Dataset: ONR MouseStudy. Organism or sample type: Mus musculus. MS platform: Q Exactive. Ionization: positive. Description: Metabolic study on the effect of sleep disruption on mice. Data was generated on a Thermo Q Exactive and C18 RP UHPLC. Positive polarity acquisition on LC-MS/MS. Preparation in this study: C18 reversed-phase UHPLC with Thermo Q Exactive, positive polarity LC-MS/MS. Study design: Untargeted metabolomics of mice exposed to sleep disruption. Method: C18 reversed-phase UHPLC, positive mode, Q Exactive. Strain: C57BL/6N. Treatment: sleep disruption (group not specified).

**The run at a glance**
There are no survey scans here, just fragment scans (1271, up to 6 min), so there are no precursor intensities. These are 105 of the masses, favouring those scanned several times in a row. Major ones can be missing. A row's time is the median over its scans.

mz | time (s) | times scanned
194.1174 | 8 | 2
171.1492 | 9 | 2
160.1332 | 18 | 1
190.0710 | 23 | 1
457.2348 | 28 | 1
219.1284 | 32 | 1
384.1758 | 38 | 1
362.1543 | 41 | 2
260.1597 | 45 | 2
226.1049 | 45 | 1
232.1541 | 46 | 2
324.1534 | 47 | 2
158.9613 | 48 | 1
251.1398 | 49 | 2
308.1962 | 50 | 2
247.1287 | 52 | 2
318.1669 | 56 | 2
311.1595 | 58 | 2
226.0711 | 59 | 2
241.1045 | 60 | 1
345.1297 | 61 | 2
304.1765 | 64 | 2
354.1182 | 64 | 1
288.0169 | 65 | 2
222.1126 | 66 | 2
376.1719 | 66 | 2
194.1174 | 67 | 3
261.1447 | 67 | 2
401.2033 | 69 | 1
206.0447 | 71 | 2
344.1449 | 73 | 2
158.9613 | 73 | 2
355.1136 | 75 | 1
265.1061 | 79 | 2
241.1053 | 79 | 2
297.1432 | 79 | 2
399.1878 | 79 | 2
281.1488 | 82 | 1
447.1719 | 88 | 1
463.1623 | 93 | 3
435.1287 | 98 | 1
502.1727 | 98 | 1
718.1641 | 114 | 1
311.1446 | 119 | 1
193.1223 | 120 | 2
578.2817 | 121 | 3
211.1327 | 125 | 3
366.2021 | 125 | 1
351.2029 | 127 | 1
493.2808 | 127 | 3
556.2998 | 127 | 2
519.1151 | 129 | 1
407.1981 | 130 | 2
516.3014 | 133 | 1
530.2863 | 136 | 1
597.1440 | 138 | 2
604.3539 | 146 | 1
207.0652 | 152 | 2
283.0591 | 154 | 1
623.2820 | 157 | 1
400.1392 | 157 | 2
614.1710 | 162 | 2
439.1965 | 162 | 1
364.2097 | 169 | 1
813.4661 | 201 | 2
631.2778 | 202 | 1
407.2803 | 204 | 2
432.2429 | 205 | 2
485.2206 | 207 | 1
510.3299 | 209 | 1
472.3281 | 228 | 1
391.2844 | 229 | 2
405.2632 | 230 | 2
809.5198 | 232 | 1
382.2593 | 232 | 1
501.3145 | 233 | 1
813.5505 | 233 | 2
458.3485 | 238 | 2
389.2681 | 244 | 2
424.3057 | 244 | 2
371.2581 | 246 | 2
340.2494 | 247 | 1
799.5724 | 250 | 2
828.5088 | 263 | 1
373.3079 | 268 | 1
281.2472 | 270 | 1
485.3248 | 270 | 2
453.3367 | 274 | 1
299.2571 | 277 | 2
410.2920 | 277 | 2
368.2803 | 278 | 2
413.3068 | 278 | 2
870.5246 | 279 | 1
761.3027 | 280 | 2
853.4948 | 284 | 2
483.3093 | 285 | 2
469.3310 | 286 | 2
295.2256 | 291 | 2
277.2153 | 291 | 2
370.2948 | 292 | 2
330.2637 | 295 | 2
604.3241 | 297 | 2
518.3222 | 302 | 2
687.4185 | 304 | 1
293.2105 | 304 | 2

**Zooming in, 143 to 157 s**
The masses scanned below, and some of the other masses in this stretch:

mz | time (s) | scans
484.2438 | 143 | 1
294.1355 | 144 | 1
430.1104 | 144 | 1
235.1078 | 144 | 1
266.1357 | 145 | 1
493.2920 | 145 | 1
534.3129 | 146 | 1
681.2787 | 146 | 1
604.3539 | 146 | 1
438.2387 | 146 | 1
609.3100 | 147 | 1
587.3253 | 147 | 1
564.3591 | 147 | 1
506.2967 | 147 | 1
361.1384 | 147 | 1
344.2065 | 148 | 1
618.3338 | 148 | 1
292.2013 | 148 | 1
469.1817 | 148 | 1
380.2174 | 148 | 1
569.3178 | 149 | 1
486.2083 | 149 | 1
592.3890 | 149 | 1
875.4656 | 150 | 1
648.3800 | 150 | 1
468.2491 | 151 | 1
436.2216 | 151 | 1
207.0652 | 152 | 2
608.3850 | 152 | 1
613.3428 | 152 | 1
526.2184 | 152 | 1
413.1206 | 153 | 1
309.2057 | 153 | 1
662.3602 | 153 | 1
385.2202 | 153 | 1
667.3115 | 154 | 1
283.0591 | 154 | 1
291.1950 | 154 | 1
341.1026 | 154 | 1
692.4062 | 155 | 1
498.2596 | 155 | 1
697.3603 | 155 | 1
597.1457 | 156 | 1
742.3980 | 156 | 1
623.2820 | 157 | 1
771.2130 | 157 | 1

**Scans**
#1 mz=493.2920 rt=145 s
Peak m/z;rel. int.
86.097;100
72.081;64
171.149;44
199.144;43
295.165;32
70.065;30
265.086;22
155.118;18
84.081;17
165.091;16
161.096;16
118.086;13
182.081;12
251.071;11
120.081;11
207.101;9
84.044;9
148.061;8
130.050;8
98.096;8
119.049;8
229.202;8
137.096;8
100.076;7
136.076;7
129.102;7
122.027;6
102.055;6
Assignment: Small ions: 136.076 C8H10NO+, 130.050 C5H8NO3+, 120.081 C8H10N+, 118.086 C5H12NO2+, 102.055 C4H8NO2+, 100.076 C5H10NO+, 98.096 C6H12N+, 86.097 C5H12N+, 84.081 C5H10N+, 84.044 C4H6NO+, 72.081 C4H10N+, 70.065 C4H8N+. Commonly read as 86.097 (leucine or isoleucine immonium), 84.081 (lysine or pipecolate immonium), 70.065 (proline immonium), though other structures fit. Ranked ion formulas (unconfirmed): C26H41N2O7+ 0.12. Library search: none.

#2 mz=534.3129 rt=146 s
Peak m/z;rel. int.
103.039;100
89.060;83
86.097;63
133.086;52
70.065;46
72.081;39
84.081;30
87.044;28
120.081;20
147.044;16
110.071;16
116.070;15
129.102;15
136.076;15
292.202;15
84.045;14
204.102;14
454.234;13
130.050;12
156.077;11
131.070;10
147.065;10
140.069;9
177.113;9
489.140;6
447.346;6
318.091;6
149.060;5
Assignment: Tentative composition C22H48NO13+.
Peaks: 87.044: C4H7O2+; 89.060: C4H9O2+; 103.039: C4H7O3+; 131.070: C6H11O3+; 133.086: C6H13O3+; 147.044: C9H7O2+; 147.065: C6H11O4+; 149.060: C9H9O2+; 177.113: C8H17O4+; 204.102: C12H14NO2+; 292.202: C18H28O3+•

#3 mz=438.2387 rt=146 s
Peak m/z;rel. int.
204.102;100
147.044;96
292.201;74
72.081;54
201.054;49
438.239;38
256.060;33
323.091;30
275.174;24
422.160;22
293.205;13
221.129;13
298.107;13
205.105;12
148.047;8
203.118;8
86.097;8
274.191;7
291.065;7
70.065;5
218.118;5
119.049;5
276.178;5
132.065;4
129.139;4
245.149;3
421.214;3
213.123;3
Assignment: Tentative: Dicoumaroyl Spermidine (C25H31N3O4, [M+H]+), O=C(C=Cc1ccc(O)cc1)NCCCCNCCCNC(=O)C=Cc1ccc(O)cc1, or a close isomer.
Peaks: 72.081: C4H10N+; 119.049: C8H7O+; 129.139: C7H17N2+; 147.044: C9H7O2+; 203.118: C12H15N2O+; 204.102: C12H14NO2+; 221.129: C12H17N2O2+; 274.191: C16H24N3O+; 275.174: C16H23N2O2+; 292.201: C16H26N3O2+; 438.239: precursor

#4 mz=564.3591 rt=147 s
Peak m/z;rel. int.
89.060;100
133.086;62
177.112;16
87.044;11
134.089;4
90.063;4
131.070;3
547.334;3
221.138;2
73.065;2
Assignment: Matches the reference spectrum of dodecaethylene glycol. Formula C24H50O13, ion [M+NH4]+, structure OCCOCCOCCOCCOCCOCCOCCOCCOCCOCCOCCOCCO. A positional isomer or stereoisomer could give the same spectrum.
Peaks: 73.065: C4H9O+; 87.044: C4H7O2+; 89.060: C4H9O2+ from *CCOCCO; 131.070: C6H11O3+; 133.086: C6H13O3+ from *CCOCCOCCO; 177.112: C8H17O4+ from *CCOCCOCCOCCO; 221.138: C10H21O5+ from *CCOCCOCCOCCOCCO; 547.334: C24H51O13+

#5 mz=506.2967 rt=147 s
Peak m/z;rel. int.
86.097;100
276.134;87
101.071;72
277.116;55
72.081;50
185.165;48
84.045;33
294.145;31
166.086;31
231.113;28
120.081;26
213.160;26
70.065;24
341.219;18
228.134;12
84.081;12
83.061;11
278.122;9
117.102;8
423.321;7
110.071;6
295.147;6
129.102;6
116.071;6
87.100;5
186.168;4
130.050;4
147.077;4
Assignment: Ion C25H40N5O6+, likely [M+H]+ of C25H39N5O6; structure open. Class: Polypeptides.
Candidates for C25H39N5O6 [M+H]+, with the chance of each: CCC(C)C(N)C(=O)NC(C(=O)NC(CCC(N)=O)C(=O)NC(Cc1ccccc1)C(=O)O)C(C)C (in silico): 20%; other: 80%
Peaks: 70.065: C4H8N+; 72.081: C4H10N+; 83.061: C4H7N2+; 84.045: C4H6NO+; 84.081: C5H10N+; 86.097: C5H12N+; 101.071: C4H9N2O+; 110.071: C5H8N3+; 116.071: C5H10NO2+; 117.102: C5H13N2O+; 120.081: C8H10N+; 129.102: C6H13N2O+; 130.050: C5H8NO3+; 147.077: C5H11N2O3+; 166.086: C9H12NO2+; 185.165: C10H21N2O+; 213.160: C11H21N2O2+; 228.134: C10H18N3O3+; 231.113: C13H15N2O2+; 276.134: C14H18N3O3+; 277.116: C12H15N5O3+•; 294.145: C14H20N3O4+; 341.219: C16H29N4O4+

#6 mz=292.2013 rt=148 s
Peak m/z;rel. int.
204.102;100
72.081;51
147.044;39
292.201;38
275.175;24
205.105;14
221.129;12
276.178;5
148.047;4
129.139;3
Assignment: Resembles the [M+H]+ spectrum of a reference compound (NCCCCNCCCNC(=O)C=Cc1ccccc1, m/z 276.2070); the precursor differs by +O. Ion C16H26N3O2+, neutral C16H25N3O2. Likely change: an extra oxygen (hydroxylated or oxidized form).
Peaks: 72.081: C4H10N+; 147.044: C9H7O2+; 204.102: C12H14NO2+; 221.129: C12H17N2O2+; 275.175: C16H23N2O2+; 292.201: precursor

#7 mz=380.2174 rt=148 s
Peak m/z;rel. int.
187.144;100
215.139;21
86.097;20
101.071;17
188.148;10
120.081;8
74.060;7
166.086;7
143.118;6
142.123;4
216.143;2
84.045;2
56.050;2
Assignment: Ion C19H30N3O5+, likely [M+H]+ of C19H29N3O5; structure open. Class: Polypeptides.
Candidates for C19H29N3O5 [M+H]+, with the chance of each: Thr-Ile-Phe, CCC(C)C(NC(=O)C(N)C(C)O)C(=O)NC(Cc1ccccc1)C(=O)O: 44%; Thr-Leu-Phe, CC(C)CC(NC(=O)C(N)C(C)O)C(=O)NC(Cc1ccccc1)C(=O)O: 7%; other: 49%
Peaks: 74.060: C3H8NO+; 86.097: C5H12N+; 101.071: C4H9N2O+; 120.081: C8H10N+; 142.123: C8H16NO+; 143.118: C7H15N2O+; 166.086: C9H12NO2+; 187.144: C9H19N2O2+; 215.139: C10H19N2O3+

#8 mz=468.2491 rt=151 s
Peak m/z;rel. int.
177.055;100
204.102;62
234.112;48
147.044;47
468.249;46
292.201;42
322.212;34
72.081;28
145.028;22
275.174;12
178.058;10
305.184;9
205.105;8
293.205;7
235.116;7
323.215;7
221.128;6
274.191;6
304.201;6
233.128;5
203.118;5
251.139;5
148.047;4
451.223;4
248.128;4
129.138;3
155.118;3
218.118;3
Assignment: Tentatively COc1cc(C=CC(=O)NCCCCN(CCCN)C(=O)C=Cc2ccc(O)cc2)ccc1O or a related isomer (C26H33N3O5, [M+H]+). Class: Cinnamic acids and derivatives.
Candidates for C26H33N3O5 [M+H]+, with the chance of each: COc1cc(C=CC(=O)NCCCCN(CCCN)C(=O)C=Cc2ccc(O)cc2)ccc1O: 12%; COc1cc(C=CC(=O)NCCCCNCCCNC(=O)C=Cc2ccc(O)cc2)ccc1O: 11%; COc1cc(C=CC(=O)N(CCCCN)CCCNC(=O)C=Cc2ccc(O)cc2)ccc1O: 10%; COc1cc(C=CC(=O)NCCCNCCCCNC(=O)C=Cc2ccc(O)cc2)ccc1O: 5%; other: 62%
Peaks: 72.081: C4H10N+; 145.028: C9H5O2+; 147.044: C9H7O2+; 177.055: C10H9O3+; 203.118: C12H15N2O+; 204.102: C12H14NO2+; 221.128: C12H17N2O2+; 233.128: C13H17N2O2+; 234.112: C13H16NO3+; 251.139: C13H19N2O3+; 274.191: C16H24N3O+; 275.174: C16H23N2O2+; 292.201: C16H26N3O2+; 304.201: C17H26N3O2+; 322.212: C17H28N3O3+; 468.249: precursor

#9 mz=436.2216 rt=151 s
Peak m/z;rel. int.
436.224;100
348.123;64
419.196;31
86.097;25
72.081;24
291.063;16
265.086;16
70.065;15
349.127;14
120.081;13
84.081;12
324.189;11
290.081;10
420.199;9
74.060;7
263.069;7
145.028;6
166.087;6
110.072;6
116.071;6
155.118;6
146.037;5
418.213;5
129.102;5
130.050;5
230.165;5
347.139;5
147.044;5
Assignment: Ion C25H30N3O4+, likely [M+H]+ of C25H29N3O4; structure open.
Candidates for C25H29N3O4 [M+H]+, with the chance of each: Cadabicine, O=C1C=Cc2ccc(O)c(c2)Oc2ccc(cc2)C=CC(=O)NCCCNCCCCN1: 22%; O=C1C=Cc2ccc(cc2)Oc2cc(ccc2O)C=CC(=O)NCCCNCCCCN1 (in silico): 6%; other: 72%
Peaks: 70.065: C4H8N+; 72.081: C4H10N+; 74.060: C3H8NO+; 84.081: C5H10N+; 86.097: C5H12N+; 110.072: C5H8N3+; 116.071: C5H10NO2+; 120.081: C8H10N+; 129.102: C6H13N2O+; 130.050: C5H8NO3+; 145.028: C9H5O2+; 147.044: C9H7O2+; 155.118: C8H15N2O+; 166.087: C9H12NO2+; 230.165: C14H20N3+; 263.069: C17H11O3+; 265.086: C17H13O3+; 290.081: C18H12NO3+; 291.063: C16H9N3O3+•; 347.139: C21H19N2O3+; 348.123: C21H18NO4+; 418.213: C25H28N3O3+; 419.196: C25H27N2O4+; 436.224: precursor

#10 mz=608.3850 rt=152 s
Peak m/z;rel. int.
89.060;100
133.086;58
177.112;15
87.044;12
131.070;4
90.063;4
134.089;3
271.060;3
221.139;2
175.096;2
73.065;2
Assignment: Tentative: HO-PEG13-OH (C26H54O14, [M+NH4]+), O(CCOCCOCCOCCOCCO)CCOCCOCCOCCOCCOCCOCCOCCO, or a close isomer.
Peaks: 73.065: C4H9O+; 87.044: C4H7O2+; 89.060: C4H9O2+; 133.086: C6H13O3+; 177.112: C8H17O4+; 221.139: C10H21O5+

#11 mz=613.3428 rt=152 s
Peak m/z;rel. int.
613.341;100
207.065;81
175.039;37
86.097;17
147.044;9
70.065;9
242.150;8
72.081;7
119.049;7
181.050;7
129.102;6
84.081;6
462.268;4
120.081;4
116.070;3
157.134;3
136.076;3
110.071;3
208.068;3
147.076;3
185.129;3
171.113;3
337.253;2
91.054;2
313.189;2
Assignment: Elutes with scan 10, and together they fit one molecule, C26H54O14, as [M+NH4]+ there and [M+Na]+ here. Going by this scan only: Small ions: 129.102 C6H13N2O+, 120.081 C8H10N+, 86.097 C5H12N+, 84.081 C5H10N+, 72.081 C4H10N+, 70.065 C4H8N+. Commonly read as 86.097 (leucine or isoleucine immonium), though other structures fit. Formula: undetermined. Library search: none.

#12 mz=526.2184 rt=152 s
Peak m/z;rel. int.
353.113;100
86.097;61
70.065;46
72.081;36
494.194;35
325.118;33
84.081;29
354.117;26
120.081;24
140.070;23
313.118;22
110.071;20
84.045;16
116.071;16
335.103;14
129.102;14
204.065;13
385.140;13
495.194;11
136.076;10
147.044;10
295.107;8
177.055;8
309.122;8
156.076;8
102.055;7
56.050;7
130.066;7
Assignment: Tentative composition C27H32N3O8+.
Peaks: 56.050: C3H6N+; 70.065: C4H8N+; 72.081: C4H10N+; 84.045: C4H6NO+; 84.081: C5H10N+; 86.097: C5H12N+; 102.055: C4H8NO2+; 110.071: C5H8N3+; 116.071: C5H10NO2+; 120.081: C8H10N+; 129.102: C6H13N2O+; 130.066: C9H8N+; 136.076: C8H10NO+; 140.070: C7H10NO2+; 147.044: C9H7O2+; 156.076: C6H10N3O2+; 177.055: C10H9O3+; 204.065: C11H10NO3+; 295.107: C17H15N2O3+; 309.122: C18H17N2O3+; 313.118: C17H17N2O4+; 325.118: C18H17N2O4+; 335.103: C19H15N2O4+; 353.113: C19H17N2O5+; 385.140: C20H21N2O6+; 494.194: C26H28N3O7+

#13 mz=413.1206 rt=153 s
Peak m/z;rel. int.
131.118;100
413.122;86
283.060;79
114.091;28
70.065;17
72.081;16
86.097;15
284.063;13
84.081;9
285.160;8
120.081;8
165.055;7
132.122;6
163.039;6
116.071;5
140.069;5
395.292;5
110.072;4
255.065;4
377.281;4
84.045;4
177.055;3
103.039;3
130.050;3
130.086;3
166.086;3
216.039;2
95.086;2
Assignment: Small ions: 131.118 C6H15N2O+, 120.081 C8H10N+, 116.071 C5H10NO2+, 114.091 C6H12NO+, 86.097 C5H12N+, 84.081 C5H10N+, 72.081 C4H10N+, 70.065 C4H8N+. Commonly read as 70.065 (proline immonium), though other structures fit. Ranked ion formulas (unconfirmed): C18H17N6O6+ 0.09. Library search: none.

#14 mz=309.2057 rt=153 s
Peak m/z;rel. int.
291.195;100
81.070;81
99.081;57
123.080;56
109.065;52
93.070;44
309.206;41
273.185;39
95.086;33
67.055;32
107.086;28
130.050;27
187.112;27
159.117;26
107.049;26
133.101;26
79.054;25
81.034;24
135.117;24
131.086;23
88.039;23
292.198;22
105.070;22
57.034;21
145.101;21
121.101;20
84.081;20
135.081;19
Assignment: Neutral losses: H2O to 291.195, 2 H2O to 273.185. Small ions: 159.117 C12H15+, 145.101 C11H13+, 135.117 C10H15+, 135.081 C9H11O+, 133.101 C10H13+, 131.086 C10H11+, 121.101 C9H13+, 109.065 C7H9O+, 107.086 C8H11+, 107.049 C7H7O+, 105.070 C8H9+, 99.081 C6H11O+, 95.086 C7H11+, 93.070 C7H9+, 88.039 C3H6NO2+, 84.081 C5H10N+, 81.070 C6H9+, 81.034 C5H5O+, 79.054 C6H7+, 67.055 C5H7+, 57.034 C3H5O+. Commonly read as 84.081 (lysine or pipecolate immonium), though other structures fit. Formula: undetermined. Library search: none.

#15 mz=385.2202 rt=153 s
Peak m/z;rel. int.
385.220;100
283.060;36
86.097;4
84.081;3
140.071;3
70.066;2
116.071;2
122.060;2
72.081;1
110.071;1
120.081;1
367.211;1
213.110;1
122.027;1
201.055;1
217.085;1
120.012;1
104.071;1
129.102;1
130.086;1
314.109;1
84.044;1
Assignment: Small ions: 86.097 C5H12N+, 84.081 C5H10N+, 70.066 C4H8N+. Formula: undetermined. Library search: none.

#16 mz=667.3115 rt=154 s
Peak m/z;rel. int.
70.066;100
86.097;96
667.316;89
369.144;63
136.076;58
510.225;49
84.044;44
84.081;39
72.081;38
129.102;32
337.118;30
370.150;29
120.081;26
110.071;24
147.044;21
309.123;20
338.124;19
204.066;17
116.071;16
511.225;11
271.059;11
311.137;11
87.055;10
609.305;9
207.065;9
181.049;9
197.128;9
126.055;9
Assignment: Small ions: 120.081 C8H10N+, 116.071 C5H10NO2+, 87.055 C3H7N2O+, 86.097 C5H12N+, 84.081 C5H10N+, 84.044 C4H6NO+, 72.081 C4H10N+, 70.066 C4H8N+. Commonly read as 120.081 (phenylalanine immonium), 86.097 (leucine or isoleucine immonium), 84.081 (lysine or pipecolate immonium), though other structures fit. Formula: undetermined. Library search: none.

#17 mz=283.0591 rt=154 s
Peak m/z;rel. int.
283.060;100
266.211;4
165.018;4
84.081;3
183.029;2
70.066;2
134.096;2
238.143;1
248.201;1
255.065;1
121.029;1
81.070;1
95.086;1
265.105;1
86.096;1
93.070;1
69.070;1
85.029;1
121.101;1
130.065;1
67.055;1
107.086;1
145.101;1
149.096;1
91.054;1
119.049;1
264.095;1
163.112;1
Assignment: Neutral losses: CO to 255.065. Small ions: 134.096 C9H12N+, 130.065 C9H8N+, 95.086 C7H11+, 93.070 C7H9+, 91.054 C7H7+, 86.096 C5H12N+, 85.029 C4H5O2+, 84.081 C5H10N+, 81.070 C6H9+, 70.066 C4H8N+, 69.070 C5H9+, 67.055 C5H7+. Commonly read as 130.065 (indole methylene), 86.096 (leucine or isoleucine immonium), 84.081 (lysine or pipecolate immonium), though other structures fit. Formula: undetermined. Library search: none.

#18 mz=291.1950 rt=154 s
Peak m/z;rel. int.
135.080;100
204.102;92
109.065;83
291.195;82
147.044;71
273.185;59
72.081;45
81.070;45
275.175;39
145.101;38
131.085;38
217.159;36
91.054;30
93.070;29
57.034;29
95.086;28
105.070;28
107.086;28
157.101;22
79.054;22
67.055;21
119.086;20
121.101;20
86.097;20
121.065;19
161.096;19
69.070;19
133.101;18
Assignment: Neutral losses: H2O to 273.185. Small ions: 157.101 C12H13+, 145.101 C11H13+, 133.101 C10H13+, 131.085 C10H11+, 121.101 C9H13+, 121.065 C8H9O+, 119.086 C9H11+, 109.065 C7H9O+, 107.086 C8H11+, 105.070 C8H9+, 95.086 C7H11+, 93.070 C7H9+, 91.054 C7H7+, 86.097 C5H12N+, 81.070 C6H9+, 79.054 C6H7+, 72.081 C4H10N+, 69.070 C5H9+, 67.055 C5H7+, 57.034 C3H5O+. Commonly read as 91.054 (benzyl or tropylium), 86.097 (leucine or isoleucine immonium), though other structures fit. Formula: undetermined. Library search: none.

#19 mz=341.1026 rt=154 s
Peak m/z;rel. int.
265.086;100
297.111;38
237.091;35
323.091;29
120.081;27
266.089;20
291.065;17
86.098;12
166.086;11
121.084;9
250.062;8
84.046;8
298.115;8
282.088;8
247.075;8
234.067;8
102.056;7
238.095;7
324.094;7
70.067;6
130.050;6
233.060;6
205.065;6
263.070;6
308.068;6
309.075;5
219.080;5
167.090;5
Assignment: Neutral losses: H2O to 323.091. Small ions: 130.050 C5H8NO3+, 120.081 C8H10N+. Commonly read as 120.081 (phenylalanine immonium), though other structures fit. Formula: undetermined. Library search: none.

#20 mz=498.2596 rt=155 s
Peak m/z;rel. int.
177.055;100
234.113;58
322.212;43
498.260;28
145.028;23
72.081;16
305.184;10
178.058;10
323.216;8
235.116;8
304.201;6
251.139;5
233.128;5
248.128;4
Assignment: Level 2: Di-feruloyl-spermidine | C27H35N3O6 | [M+H]+ | COc1cc(C=CC(=O)NCCCCNCCCNC(=O)C=Cc2ccc(O)c(OC)c2)ccc1O.
Peaks: 145.028: C9H5O2+; 177.055: C10H9O3+ feruloyl acylium; 234.113: C13H16NO3+ from *CCCNC(=O)C=Cc1ccc(O)c(OC)c1; 322.212: C17H28N3O3+; 498.260: precursor

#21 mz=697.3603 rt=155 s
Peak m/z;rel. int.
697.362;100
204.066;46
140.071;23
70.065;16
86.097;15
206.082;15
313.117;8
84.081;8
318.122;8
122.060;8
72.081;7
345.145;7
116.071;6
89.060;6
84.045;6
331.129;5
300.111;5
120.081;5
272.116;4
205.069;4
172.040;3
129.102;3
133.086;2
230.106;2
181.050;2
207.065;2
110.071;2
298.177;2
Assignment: Small ions: 140.071 C7H10NO2+, 120.081 C8H10N+, 116.071 C5H10NO2+, 89.060 C4H9O2+, 86.097 C5H12N+, 84.081 C5H10N+, 84.045 C4H6NO+, 72.081 C4H10N+, 70.065 C4H8N+. Commonly read as 86.097 (leucine or isoleucine immonium), 84.081 (lysine or pipecolate immonium), 70.065 (proline immonium), though other structures fit. Formula: undetermined. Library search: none.

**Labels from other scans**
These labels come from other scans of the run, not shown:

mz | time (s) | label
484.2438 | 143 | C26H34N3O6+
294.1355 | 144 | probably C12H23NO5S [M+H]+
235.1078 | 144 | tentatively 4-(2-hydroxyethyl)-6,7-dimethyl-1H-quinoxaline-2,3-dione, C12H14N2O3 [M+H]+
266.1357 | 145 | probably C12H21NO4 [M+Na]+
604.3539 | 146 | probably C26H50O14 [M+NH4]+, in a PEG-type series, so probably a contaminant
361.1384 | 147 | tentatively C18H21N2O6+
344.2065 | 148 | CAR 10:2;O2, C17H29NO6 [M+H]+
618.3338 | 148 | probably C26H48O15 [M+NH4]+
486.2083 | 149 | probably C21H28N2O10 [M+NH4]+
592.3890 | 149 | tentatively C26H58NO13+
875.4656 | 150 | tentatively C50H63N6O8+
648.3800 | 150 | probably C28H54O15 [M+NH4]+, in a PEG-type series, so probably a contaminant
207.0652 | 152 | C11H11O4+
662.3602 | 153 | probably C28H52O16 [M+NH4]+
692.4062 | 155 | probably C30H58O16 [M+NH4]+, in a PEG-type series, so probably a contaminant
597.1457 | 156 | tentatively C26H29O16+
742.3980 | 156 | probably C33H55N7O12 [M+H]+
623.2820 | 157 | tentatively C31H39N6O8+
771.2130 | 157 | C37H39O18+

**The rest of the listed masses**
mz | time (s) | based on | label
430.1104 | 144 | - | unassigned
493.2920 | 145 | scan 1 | unassigned
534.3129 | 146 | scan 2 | tentatively C22H48NO13+
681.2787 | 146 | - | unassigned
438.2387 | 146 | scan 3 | tentatively Dicoumaroyl Spermidine or an isomer, C25H31N3O4 [M+H]+
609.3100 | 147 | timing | probably [M+Na]+ of the molecule that gives 604.3539 (C26H50O14), in a PEG-type series, so probably a contaminant
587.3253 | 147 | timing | probably [M+H]+ of the molecule that gives 604.3539 (C26H50O14), in a PEG-type series, so probably a contaminant
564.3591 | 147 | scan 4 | putatively dodecaethylene glycol, C24H50O13 [M+NH4]+, usually a lab contaminant
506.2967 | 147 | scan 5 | probably C25H39N5O6 [M+H]+
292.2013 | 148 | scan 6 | probably C16H25N3O2 [M+H]+
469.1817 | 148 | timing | probably [M+H]+ of the molecule that gives 486.2083 (C21H28N2O10)
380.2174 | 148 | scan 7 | probably C19H29N3O5 [M+H]+
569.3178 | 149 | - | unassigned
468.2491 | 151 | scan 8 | tentatively COc1cc(C=CC(=O)NCCCCN(CCCN)C(=O)C=Cc2ccc(O)cc2)ccc1O or an isomer, C26H33N3O5 [M+H]+
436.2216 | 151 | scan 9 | probably C25H29N3O4 [M+H]+
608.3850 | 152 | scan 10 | tentatively HO-PEG13-OH or an isomer, C26H54O14 [M+NH4]+, usually a lab contaminant
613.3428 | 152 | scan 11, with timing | probably [M+Na]+ of the molecule that gives 608.3850 (tentatively HO-PEG13-OH or an isomer), usually a lab contaminant
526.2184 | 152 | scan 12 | tentatively C27H32N3O8+
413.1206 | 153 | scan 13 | unassigned
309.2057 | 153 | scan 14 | unassigned
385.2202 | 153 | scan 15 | unassigned
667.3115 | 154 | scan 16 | unassigned
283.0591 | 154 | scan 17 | unassigned
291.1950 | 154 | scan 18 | unassigned
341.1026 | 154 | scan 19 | unassigned
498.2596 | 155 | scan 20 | putatively Di-feruloyl-spermidine, C27H35N3O6 [M+H]+
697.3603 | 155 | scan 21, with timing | probably [M+Na]+ of the molecule that gives 692.4062 (C30H58O16), in a PEG-type series, so probably a contaminant

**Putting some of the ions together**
- At 146 s, 3 masses probably come from one molecule, C26H50O14, in a PEG-type series, so probably a contaminant: 604.3539 [M+NH4]+, 587.3253 [M+H]+ and 609.3100 [M+Na]+.
- At 149 s, 2 masses probably come from one molecule, C21H28N2O10: 486.2083 [M+NH4]+ and 469.1817 [M+H]+.
- At 152 s, 2 masses probably come from one molecule, tentatively HO-PEG13-OH or an isomer (C26H54O14), usually a lab contaminant: 608.3850 [M+NH4]+ and 613.3428 [M+Na]+.
- At 155 s, 2 masses probably come from one molecule, C30H58O16, in a PEG-type series, so probably a contaminant: 692.4062 [M+NH4]+ and 697.3603 [M+Na]+.